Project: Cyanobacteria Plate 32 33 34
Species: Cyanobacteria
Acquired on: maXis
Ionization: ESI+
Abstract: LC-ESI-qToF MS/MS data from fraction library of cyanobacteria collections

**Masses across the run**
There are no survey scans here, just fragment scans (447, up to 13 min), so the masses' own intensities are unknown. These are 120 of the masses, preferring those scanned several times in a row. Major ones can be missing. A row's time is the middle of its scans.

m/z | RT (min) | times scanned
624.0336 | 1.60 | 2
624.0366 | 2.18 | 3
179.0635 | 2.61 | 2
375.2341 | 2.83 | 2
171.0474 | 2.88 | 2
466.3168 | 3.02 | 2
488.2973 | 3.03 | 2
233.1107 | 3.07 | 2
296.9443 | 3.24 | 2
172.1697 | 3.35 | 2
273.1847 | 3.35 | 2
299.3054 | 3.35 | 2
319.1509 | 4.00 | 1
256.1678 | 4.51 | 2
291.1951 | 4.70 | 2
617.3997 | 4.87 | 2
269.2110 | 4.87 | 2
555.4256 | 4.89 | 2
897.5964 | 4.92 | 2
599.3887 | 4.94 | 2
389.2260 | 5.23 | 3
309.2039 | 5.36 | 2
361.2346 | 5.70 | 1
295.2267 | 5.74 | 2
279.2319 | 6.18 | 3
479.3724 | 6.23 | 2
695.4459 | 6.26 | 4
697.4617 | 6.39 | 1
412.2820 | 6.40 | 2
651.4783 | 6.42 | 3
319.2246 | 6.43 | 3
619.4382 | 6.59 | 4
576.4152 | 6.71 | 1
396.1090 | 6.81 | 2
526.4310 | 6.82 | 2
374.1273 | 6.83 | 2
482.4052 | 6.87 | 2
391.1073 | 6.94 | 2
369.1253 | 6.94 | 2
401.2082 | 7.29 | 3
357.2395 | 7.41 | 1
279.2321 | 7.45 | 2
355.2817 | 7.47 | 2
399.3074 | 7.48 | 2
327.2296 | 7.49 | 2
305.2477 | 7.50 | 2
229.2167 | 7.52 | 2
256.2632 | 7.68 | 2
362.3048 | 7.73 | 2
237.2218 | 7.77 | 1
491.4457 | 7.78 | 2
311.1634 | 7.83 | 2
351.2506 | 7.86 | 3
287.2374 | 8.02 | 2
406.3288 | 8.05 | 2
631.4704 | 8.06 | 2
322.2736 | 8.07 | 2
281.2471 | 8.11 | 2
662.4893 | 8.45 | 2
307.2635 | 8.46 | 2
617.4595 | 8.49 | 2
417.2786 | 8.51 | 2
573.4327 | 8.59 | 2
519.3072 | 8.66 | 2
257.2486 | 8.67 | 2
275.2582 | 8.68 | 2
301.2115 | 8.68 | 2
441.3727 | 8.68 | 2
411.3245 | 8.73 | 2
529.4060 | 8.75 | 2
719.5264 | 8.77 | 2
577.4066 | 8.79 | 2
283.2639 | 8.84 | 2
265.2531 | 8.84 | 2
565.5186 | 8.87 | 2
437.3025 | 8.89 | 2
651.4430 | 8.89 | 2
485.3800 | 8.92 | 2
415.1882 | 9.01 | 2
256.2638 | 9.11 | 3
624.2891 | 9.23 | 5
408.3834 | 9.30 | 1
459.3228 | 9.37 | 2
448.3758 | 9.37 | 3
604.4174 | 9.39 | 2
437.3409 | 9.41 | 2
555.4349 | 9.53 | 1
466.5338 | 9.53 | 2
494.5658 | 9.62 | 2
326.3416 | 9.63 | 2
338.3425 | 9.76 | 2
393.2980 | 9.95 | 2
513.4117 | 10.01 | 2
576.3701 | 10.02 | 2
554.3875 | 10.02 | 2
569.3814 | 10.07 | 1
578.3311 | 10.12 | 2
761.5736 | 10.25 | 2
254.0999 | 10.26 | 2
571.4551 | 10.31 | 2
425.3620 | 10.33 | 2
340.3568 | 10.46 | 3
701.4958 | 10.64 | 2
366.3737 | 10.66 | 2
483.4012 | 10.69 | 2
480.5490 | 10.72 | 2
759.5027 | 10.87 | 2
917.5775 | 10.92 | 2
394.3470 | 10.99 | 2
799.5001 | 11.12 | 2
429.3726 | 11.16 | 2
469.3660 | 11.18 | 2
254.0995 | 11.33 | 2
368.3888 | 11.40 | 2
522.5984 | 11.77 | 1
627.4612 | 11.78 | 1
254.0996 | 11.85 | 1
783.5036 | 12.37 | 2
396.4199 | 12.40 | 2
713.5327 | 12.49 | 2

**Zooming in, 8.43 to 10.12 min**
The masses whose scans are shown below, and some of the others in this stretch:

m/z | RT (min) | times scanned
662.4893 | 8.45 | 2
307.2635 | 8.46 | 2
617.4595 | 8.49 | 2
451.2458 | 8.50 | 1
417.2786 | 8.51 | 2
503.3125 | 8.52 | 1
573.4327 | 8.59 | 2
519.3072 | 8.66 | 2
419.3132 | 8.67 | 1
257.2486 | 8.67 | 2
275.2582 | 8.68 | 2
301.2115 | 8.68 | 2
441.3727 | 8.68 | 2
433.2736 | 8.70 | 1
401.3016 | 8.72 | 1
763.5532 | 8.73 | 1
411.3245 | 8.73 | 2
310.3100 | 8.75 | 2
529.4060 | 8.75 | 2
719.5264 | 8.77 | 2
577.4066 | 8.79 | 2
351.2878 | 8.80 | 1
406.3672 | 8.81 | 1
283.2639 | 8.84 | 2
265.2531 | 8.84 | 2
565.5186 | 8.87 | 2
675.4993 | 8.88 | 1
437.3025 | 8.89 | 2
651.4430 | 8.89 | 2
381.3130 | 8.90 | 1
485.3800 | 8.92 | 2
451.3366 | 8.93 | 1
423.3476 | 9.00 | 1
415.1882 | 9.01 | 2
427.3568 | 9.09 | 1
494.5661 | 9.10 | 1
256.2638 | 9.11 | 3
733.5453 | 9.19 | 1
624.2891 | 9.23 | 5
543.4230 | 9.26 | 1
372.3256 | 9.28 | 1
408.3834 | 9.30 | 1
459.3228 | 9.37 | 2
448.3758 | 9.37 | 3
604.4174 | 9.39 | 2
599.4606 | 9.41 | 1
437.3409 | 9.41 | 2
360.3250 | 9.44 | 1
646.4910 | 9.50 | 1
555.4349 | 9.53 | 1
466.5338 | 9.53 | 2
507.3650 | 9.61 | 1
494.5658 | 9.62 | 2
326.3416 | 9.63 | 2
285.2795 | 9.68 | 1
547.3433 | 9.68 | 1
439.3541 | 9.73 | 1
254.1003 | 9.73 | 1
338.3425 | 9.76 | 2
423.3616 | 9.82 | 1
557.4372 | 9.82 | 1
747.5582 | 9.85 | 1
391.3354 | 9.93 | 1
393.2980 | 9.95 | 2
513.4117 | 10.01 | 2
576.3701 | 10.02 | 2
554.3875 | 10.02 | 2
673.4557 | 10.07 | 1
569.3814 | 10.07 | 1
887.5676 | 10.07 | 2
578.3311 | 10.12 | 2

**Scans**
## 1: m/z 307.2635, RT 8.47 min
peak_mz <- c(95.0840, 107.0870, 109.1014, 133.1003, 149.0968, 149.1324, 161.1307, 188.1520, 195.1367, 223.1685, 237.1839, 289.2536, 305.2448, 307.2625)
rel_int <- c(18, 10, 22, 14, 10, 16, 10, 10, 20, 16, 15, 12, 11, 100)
Tentatively the lipid FA 20:3 (C20H34O2, [M+H]+). Estimated probability 0.60.
Assigned peaks: 109.1014 C8H13+; 133.1003 C10H13+; 149.0968 C10H13O+; 149.1324 C11H17+; 195.1367 C12H19O2+; 223.1685 C14H23O2+; 237.1839 C15H25O2+; 289.2536 C20H33O+; 307.2625 C20H35O2+ (precursor)

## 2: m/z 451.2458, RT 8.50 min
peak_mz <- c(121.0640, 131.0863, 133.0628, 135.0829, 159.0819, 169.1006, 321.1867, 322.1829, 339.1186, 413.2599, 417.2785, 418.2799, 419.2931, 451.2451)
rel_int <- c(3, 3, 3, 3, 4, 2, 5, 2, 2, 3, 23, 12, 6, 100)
Low-mass fragments fit 169.1006 C13H13+, 131.0863 C10H11+.

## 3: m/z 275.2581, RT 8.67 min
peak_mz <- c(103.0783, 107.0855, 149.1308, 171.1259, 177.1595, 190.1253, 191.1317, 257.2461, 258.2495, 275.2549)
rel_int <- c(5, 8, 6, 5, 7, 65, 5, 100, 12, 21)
Ion formula probably C16H35O3+. This ion alone may not settle the call. Estimated probability 0.73.
Assigned peaks: 107.0855 C8H11+; 257.2461 C16H33O2+; 275.2549 C16H35O3+ (precursor)

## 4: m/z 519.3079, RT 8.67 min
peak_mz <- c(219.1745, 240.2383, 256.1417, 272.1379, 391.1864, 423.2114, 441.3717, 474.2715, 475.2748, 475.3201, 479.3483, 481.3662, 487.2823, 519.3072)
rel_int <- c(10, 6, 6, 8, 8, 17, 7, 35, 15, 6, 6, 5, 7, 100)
Precursor loses CH4O to 487.2823.

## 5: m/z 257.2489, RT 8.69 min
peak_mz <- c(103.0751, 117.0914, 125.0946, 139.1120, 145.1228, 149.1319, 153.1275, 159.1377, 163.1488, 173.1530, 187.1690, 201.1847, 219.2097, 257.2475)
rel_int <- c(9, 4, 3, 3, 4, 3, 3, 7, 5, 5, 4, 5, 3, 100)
Ion formula probably C16H33O2+. Estimated probability 0.80.
Assigned peaks: 103.0751 C5H11O2+; 117.0914 C6H13O2+; 139.1120 C9H15O+; 145.1228 C8H17O2+; 159.1377 C9H19O2+; 173.1530 C10H21O2+; 187.1690 C11H23O2+; 201.1847 C12H25O2+; 257.2475 C16H33O2+ (precursor)
Structure candidates for C16H32O2 [M+H]+, most likely first: Methyl pentadecanoate, CCCCCCCCCCCCCCC(=O)OC 18%; other 82%

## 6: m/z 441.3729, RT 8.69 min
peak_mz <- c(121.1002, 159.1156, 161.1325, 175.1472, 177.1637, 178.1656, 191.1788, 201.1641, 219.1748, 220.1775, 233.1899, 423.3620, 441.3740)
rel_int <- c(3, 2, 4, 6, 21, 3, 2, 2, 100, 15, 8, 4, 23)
Composition C30H49O2+; not identified further. Estimated probability 0.99.
Assigned peaks: 175.1472 C13H19+; 177.1637 C13H21+; 219.1748 C15H23O+; 233.1899 C16H25O+; 441.3740 C30H49O2+ (precursor)

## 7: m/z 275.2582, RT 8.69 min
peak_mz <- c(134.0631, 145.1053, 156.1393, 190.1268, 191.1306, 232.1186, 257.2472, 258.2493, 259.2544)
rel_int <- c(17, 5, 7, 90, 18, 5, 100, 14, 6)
Ion formula probably C16H35O3+. This ion alone may not settle the call. Much of the strong signal is not assigned to this ion.

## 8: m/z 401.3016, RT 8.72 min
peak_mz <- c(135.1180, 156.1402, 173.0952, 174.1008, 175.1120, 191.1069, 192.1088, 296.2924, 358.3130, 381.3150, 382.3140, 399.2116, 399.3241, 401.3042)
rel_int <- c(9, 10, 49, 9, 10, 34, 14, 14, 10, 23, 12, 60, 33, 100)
Unknown.

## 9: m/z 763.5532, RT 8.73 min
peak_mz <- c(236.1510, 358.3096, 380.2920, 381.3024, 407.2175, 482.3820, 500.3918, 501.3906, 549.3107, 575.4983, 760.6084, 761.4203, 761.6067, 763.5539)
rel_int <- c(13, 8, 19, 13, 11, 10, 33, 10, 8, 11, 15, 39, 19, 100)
No annotation.

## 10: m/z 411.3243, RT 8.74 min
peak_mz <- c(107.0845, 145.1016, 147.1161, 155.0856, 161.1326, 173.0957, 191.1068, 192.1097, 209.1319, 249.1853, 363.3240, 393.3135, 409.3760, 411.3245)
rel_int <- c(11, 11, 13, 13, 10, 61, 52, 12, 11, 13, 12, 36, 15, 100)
Ion formula probably C28H43O2+. Estimated probability 0.84.
Assigned peaks: 107.0845 C8H11+; 145.1016 C11H13+; 147.1161 C11H15+; 155.0856 C12H11+; 161.1326 C12H17+; 173.0957 C12H13O+; 191.1068 C12H15O2+; 209.1319 C16H17+; 249.1853 C16H25O2+; 393.3135 C28H41O+; 411.3245 C28H43O2+ (precursor)

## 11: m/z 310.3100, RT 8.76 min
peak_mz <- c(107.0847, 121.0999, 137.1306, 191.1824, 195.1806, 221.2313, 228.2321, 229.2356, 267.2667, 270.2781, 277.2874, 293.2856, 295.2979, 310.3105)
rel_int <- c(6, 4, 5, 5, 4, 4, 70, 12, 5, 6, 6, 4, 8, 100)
Likely formula C20H39NO ([M+H]+, ion C20H40NO+). Estimated probability 0.72.
Assigned peaks: 107.0847 C8H11+; 228.2321 C14H30NO+; 267.2667 C18H35O+; 270.2781 C17H36NO+; 293.2856 C20H37O+; 310.3105 C20H40NO+ (precursor)
Structure candidates for C20H39NO [M+H]+, most likely first: N-cyclohexyltetradecanamide, CCCCCCCCCCCCCC(=O)NC1CCCCC1 39%; other 61%

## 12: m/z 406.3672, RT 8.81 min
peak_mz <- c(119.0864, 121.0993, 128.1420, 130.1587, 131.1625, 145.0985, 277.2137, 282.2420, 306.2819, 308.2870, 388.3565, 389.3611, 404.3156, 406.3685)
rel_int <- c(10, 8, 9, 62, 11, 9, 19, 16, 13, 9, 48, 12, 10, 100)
Ion formula probably C26H48NO2+. Estimated probability 0.84.
Assigned peaks: 119.0864 C9H11+; 130.1587 C8H20N+; 282.2420 C17H32NO2+; 388.3565 C26H46NO+; 406.3685 C26H48NO2+ (precursor)
Structure candidates for C26H47NO2 [M+H]+, most likely first: CC(C)CCCC(C)C1CCC2C3CCC(=NO)C(C)(CCCO)C3CCC12C 10%; CCCCC(C)(O)CC=CC1C(O)CC2C=C(CCCCCN(CC)CC)CC21 5%; other 85%

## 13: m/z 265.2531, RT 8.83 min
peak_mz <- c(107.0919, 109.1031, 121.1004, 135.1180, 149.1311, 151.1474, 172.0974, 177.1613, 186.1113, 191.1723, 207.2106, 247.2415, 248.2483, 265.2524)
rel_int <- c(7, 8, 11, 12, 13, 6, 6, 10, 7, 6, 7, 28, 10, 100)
Composition C18H33O+; not identified further.

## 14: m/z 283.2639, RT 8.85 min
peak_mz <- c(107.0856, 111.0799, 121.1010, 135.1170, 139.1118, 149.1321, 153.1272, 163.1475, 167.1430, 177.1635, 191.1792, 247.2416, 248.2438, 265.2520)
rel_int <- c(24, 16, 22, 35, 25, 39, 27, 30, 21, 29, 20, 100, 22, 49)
Composition C18H35O2+; not identified further. Estimated probability 1.00.
Assigned peaks: 107.0856 C8H11+; 111.0799 C7H11O+; 121.1010 C9H13+; 135.1170 C10H15+; 139.1118 C9H15O+; 149.1321 C11H17+; 153.1272 C10H17O+; 167.1430 C11H19O+; 247.2416 C18H31+; 265.2520 C18H33O+

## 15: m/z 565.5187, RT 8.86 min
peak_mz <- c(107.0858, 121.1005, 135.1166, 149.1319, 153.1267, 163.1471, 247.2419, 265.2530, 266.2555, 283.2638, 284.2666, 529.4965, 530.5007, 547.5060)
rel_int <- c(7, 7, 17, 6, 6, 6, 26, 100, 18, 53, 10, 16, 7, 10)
Composition C36H69O4+; not identified further. Estimated probability 1.00.
Assigned peaks: 107.0858 C8H11+; 121.1005 C9H13+; 135.1166 C10H15+; 149.1319 C11H17+; 153.1267 C10H17O+; 163.1471 C12H19+; 247.2419 C18H31+; 265.2530 C18H33O+; 283.2638 C18H35O2+; 529.4965 C36H65O2+; 547.5060 C36H67O3+

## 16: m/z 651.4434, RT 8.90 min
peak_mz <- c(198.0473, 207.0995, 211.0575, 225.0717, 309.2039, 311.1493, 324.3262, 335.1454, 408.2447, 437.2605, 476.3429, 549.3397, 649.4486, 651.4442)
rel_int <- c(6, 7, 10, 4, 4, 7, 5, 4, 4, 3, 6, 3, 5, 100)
Unassigned.

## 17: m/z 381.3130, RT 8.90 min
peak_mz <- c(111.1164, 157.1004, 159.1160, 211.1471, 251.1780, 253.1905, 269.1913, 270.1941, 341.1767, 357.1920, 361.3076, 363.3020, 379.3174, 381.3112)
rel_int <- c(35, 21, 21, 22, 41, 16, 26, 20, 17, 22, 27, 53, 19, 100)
Formula candidates: C27H41O+, score 0.67; C22H41N2O3+, score 0.25. If C27H41O+: fragments: 363.3020 C27H39+, 269.1913 C19H25O+, 251.1780 C19H23+, 211.1471 C16H19+, 159.1160 C12H15+, 157.1004 C12H13+, 111.1164 C8H15+. Precursor loses H2O to 363.3020.

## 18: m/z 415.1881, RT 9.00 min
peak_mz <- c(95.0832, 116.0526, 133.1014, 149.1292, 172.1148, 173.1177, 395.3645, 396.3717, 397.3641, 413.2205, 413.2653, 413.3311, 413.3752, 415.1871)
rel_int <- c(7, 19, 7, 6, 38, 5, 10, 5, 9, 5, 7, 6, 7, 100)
Likely formula C18H36N2OS3 ([M+Na]+, ion C18H36N2NaOS3+). This ion alone may not settle the call. Estimated probability 0.79.
Assigned peaks: 116.0526 C5H10NS+; 133.1014 C10H13+; 172.1148 C9H18NS+; 415.1871 C18H36N2NaOS3+ (precursor)

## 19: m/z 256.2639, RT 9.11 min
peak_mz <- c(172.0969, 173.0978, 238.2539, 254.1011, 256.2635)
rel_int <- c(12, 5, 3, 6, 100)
Ion formula probably C16H34NO+.

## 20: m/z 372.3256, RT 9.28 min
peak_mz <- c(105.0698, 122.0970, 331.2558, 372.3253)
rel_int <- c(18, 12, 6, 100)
Likely formula C25H41NO ([M+H]+, ion C25H42NO+). Estimated probability 0.75.
Assigned peaks: 105.0698 C8H9+; 122.0970 C8H12N+; 372.3253 C25H42NO+ (precursor)

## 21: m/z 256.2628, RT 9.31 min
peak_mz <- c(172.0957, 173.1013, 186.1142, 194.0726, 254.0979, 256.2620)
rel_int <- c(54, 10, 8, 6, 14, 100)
Ion formula probably C16H34NO+.

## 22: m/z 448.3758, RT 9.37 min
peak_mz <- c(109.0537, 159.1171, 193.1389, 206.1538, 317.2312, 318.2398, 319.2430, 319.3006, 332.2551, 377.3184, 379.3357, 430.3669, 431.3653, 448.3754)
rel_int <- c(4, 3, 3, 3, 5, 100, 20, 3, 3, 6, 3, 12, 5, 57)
Likely formula C26H51NO3 ([M+Na]+, ion C26H51NNaO3+). This ion alone may not settle the call. Estimated probability 0.75.
Assigned peaks: 318.2398 C18H33NNaO2+; 430.3669 C26H49NNaO2+; 448.3754 C26H51NNaO3+ (precursor)

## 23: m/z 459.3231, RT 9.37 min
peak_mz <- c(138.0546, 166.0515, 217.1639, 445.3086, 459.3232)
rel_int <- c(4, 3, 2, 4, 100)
Composition C30H44NaO2+; not identified further. This ion alone may not settle the call.

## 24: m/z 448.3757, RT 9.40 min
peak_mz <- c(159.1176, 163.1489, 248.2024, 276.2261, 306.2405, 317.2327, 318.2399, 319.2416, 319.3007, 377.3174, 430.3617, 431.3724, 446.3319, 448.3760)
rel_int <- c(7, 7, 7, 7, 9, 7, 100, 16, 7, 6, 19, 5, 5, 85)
Likely formula C26H51NO3 ([M+Na]+, ion C26H51NNaO3+). This ion alone may not settle the call. Estimated probability 0.75.
Assigned peaks: 159.1176 C12H15+; 163.1489 C12H19+; 306.2405 C17H33NNaO2+; 318.2399 C18H33NNaO2+; 319.3007 C22H39O+; 448.3760 C26H51NNaO3+ (precursor)

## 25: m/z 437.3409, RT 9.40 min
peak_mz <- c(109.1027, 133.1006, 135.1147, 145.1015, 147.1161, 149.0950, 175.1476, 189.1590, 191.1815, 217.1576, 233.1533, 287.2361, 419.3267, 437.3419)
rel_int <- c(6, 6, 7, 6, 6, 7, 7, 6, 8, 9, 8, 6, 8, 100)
Composition C30H45O2+; not identified further. Estimated probability 0.99. Likely class: Prenol lipids.
Assigned peaks: 133.1006 C10H13+; 145.1015 C11H13+; 147.1161 C11H15+; 149.0950 C10H13O+; 175.1476 C13H19+; 217.1576 C15H21O+; 233.1533 C15H21O2+; 287.2361 C20H31O+; 437.3419 C30H45O2+ (precursor)
Structure candidates for C30H44O2 [M+H]+, most likely first: CC1CCC2(C)CCC3(C)C(=CC(=O)C4C5(C)C=CC(=O)C(C)(C)C5CCC43C)C2C1C (in silico) 13%; CC1(C)CCC2(C)CCC3(C)C(=CC(=O)C4C5(C)C=CC(=O)C(C)(C)C5CCC43C)C2C1 (in silico) 6%; CC1(C)CCC2(C)CCC3(C)C(C(=O)C=C4C5(C)C=CC(=O)C(C)(C)C5CCC43C)C2C1 3%; other 78%

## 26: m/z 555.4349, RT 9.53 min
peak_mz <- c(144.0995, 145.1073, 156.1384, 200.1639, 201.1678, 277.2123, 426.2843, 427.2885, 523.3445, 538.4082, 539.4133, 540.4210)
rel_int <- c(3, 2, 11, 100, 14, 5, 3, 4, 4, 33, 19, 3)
Formula candidates: C29H60N2NaO6+, score 0.16. Precursor loses NH3 to 538.4082.

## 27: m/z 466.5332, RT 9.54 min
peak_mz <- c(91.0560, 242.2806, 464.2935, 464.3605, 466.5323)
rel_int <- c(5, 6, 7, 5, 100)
Ion formula probably C32H68N+. A better scan would help confirm this.

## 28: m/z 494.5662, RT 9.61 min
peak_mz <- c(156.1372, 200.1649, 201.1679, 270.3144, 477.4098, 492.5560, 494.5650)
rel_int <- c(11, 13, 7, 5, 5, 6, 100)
Ion formula probably C34H72N+.

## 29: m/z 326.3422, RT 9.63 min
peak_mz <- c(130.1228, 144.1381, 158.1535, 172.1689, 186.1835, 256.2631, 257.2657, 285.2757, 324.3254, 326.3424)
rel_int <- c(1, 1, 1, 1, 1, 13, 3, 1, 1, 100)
Likely formula C21H43NO ([M+H]+, ion C21H44NO+). Estimated probability 0.96. Likely class: Fatty Acyls.
Assigned peaks: 130.1228 C7H16NO+; 144.1381 C8H18NO+; 158.1535 C9H20NO+; 172.1689 C10H22NO+; 256.2631 C16H34NO+; 326.3424 C21H44NO+ (precursor)
Structure candidates for C21H43NO [M+H]+, most likely first: amylamine-C16:0, CCCCCCCCCCCCCCCC(=O)NCCCCC 16%; N-(3-methylbutyl)hexadecanamide, CCCCCCCCCCCCCCCC(=O)NCCC(C)C 10%; CCCCCCCCCCCCCCCC(=O)NCC(C)CC (in silico) 6%; other 68%

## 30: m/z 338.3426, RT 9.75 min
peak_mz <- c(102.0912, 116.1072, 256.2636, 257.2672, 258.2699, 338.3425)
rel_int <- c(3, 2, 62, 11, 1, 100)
Likely N-cyclohexylhexadecanamide, CCCCCCCCCCCCCCCC(=O)NC1CCCCC1 or a close isomer (C22H43NO, [M+H]+). Estimated probability 0.74.
Assigned peaks: 102.0912 C5H12NO+; 256.2636 C16H34NO+; 338.3425 C22H44NO+ (precursor)

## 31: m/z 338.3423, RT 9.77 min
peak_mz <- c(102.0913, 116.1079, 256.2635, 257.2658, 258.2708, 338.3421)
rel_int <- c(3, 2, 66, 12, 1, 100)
Likely N-cyclohexylhexadecanamide, CCCCCCCCCCCCCCCC(=O)NC1CCCCC1 or a close isomer (C22H43NO, [M+H]+). Estimated probability 0.74.
Assigned peaks: 102.0913 C5H12NO+; 256.2635 C16H34NO+; 338.3421 C22H44NO+ (precursor)

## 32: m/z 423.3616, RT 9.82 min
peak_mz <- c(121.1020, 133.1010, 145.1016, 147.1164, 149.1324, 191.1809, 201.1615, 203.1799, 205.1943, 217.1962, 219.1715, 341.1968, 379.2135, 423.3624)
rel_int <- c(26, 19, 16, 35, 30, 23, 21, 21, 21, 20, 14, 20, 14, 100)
Ion formula probably C30H47O+.

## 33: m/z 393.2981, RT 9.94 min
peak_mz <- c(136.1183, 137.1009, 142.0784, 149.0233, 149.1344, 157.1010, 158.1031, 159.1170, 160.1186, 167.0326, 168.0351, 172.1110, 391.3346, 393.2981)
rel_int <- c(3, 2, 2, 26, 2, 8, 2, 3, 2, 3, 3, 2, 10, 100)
Ion formula probably C22H42NaO4+. A better scan would help confirm this.

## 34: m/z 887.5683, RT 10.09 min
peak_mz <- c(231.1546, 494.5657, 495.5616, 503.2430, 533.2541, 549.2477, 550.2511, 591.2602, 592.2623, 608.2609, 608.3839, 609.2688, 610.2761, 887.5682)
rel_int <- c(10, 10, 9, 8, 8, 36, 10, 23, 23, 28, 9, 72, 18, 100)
Ion formula probably C55H75N4O6+. Estimated probability 0.79. Likely class: Tetrapyrroles and derivatives.
Assigned peaks: 533.2541 C33H33N4O3+; 549.2477 C33H33N4O4+; 591.2602 C35H35N4O5+; 608.2609 C35H36N4O6+•; 608.3839 C39H50N3O3+; 609.2688 C35H37N4O6+; 610.2761 C35H38N4O6+•; 887.5682 C55H75N4O6+ (precursor)
Structure candidates for C55H74N4O6 [M+H]+, most likely first: Bacteriochlorophyll B, CC=C1c2cc3[nH]c4c(c3C)C(=O)C(C(=O)OC)c4c3nc(cc4[nH]c(cc(n2)C1C)c(C(C)=O)c4C)C(C)C3CCC(=O)OCC=C(C)CCCC(C)CCCC(C)CCCC(C)C 15%; C=Cc1c2[nH]c(c1C)C=C1NC(=C3c4[nH]c(c(C)c4C(=O)C3C(=O)OC)C=c3[nH]c(c(C=O)c3CC)=C2)C(CCC(=O)OCC=C(C)CCCC(C)CCCC(C)CCCC(C)C)C1C 7%; C=Cc1c(=CO)c2cc3nc(c4c5nc(cc6[nH]c(cc1[nH]2)c(C)c6CC)=C(C)C5=C(O)C4C(=O)OC)C(CCC(=O)OCC=C(C)CCCC(C)CCCC(C)CCCC(C)C)C3C 5%; other 73%

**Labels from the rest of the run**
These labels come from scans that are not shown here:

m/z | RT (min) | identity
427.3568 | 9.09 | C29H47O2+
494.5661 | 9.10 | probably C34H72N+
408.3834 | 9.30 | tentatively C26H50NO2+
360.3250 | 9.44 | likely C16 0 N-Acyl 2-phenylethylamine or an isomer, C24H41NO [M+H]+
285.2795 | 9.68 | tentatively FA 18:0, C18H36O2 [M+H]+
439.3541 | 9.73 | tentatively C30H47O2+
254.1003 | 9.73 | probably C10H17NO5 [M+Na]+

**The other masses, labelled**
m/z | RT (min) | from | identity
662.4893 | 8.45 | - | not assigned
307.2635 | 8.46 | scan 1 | tentatively FA 20:3, C20H34O2 [M+H]+
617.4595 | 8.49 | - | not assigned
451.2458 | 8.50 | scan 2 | not assigned
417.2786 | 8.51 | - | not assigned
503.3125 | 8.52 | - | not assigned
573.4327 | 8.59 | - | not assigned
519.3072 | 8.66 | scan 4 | not assigned
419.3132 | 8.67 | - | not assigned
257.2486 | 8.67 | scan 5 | tentatively C16H33O2+
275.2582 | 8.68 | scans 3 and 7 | tentatively C16H35O3+
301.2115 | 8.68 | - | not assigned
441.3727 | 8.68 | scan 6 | C30H49O2+
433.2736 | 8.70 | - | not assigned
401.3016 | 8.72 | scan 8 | not assigned
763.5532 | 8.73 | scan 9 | not assigned
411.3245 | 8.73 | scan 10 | tentatively C28H43O2+
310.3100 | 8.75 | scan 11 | probably C20H39NO [M+H]+
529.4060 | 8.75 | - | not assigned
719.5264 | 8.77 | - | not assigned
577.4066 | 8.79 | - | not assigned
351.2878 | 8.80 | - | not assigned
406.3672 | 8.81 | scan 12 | tentatively C26H48NO2+
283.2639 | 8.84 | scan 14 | C18H35O2+
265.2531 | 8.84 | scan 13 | probably C18H33O+
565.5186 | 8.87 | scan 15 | C36H69O4+
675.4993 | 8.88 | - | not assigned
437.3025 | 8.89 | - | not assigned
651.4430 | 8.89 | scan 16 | not assigned
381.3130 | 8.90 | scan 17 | not assigned
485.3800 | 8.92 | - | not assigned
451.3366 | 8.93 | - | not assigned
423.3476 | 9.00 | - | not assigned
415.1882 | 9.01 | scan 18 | probably C18H36N2OS3 [M+Na]+
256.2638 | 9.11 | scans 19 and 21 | tentatively C16H34NO+
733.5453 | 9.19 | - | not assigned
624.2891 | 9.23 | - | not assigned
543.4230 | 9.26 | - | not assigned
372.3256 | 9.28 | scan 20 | probably C25H41NO [M+H]+
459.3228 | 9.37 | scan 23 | probably C30H44NaO2+
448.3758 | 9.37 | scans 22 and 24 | probably C26H51NO3 [M+Na]+
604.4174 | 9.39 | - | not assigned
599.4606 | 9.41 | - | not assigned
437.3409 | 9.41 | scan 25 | C30H45O2+
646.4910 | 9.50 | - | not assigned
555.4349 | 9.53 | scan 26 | not assigned
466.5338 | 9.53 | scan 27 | tentatively C32H68N+
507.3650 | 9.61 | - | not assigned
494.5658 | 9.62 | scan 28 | tentatively C34H72N+
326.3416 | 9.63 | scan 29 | probably C21H43NO [M+H]+
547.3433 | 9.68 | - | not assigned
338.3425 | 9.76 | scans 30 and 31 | likely N-cyclohexylhexadecanamide or an isomer, C22H43NO [M+H]+, usually a lab contaminant
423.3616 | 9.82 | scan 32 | tentatively C30H47O+
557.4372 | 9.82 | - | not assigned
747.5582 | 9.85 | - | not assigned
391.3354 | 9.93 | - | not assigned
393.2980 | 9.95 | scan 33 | tentatively C22H42NaO4+
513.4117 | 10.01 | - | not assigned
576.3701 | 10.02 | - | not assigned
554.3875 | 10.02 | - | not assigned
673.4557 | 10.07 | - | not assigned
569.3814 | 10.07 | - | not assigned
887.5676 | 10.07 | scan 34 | tentatively C55H75N4O6+
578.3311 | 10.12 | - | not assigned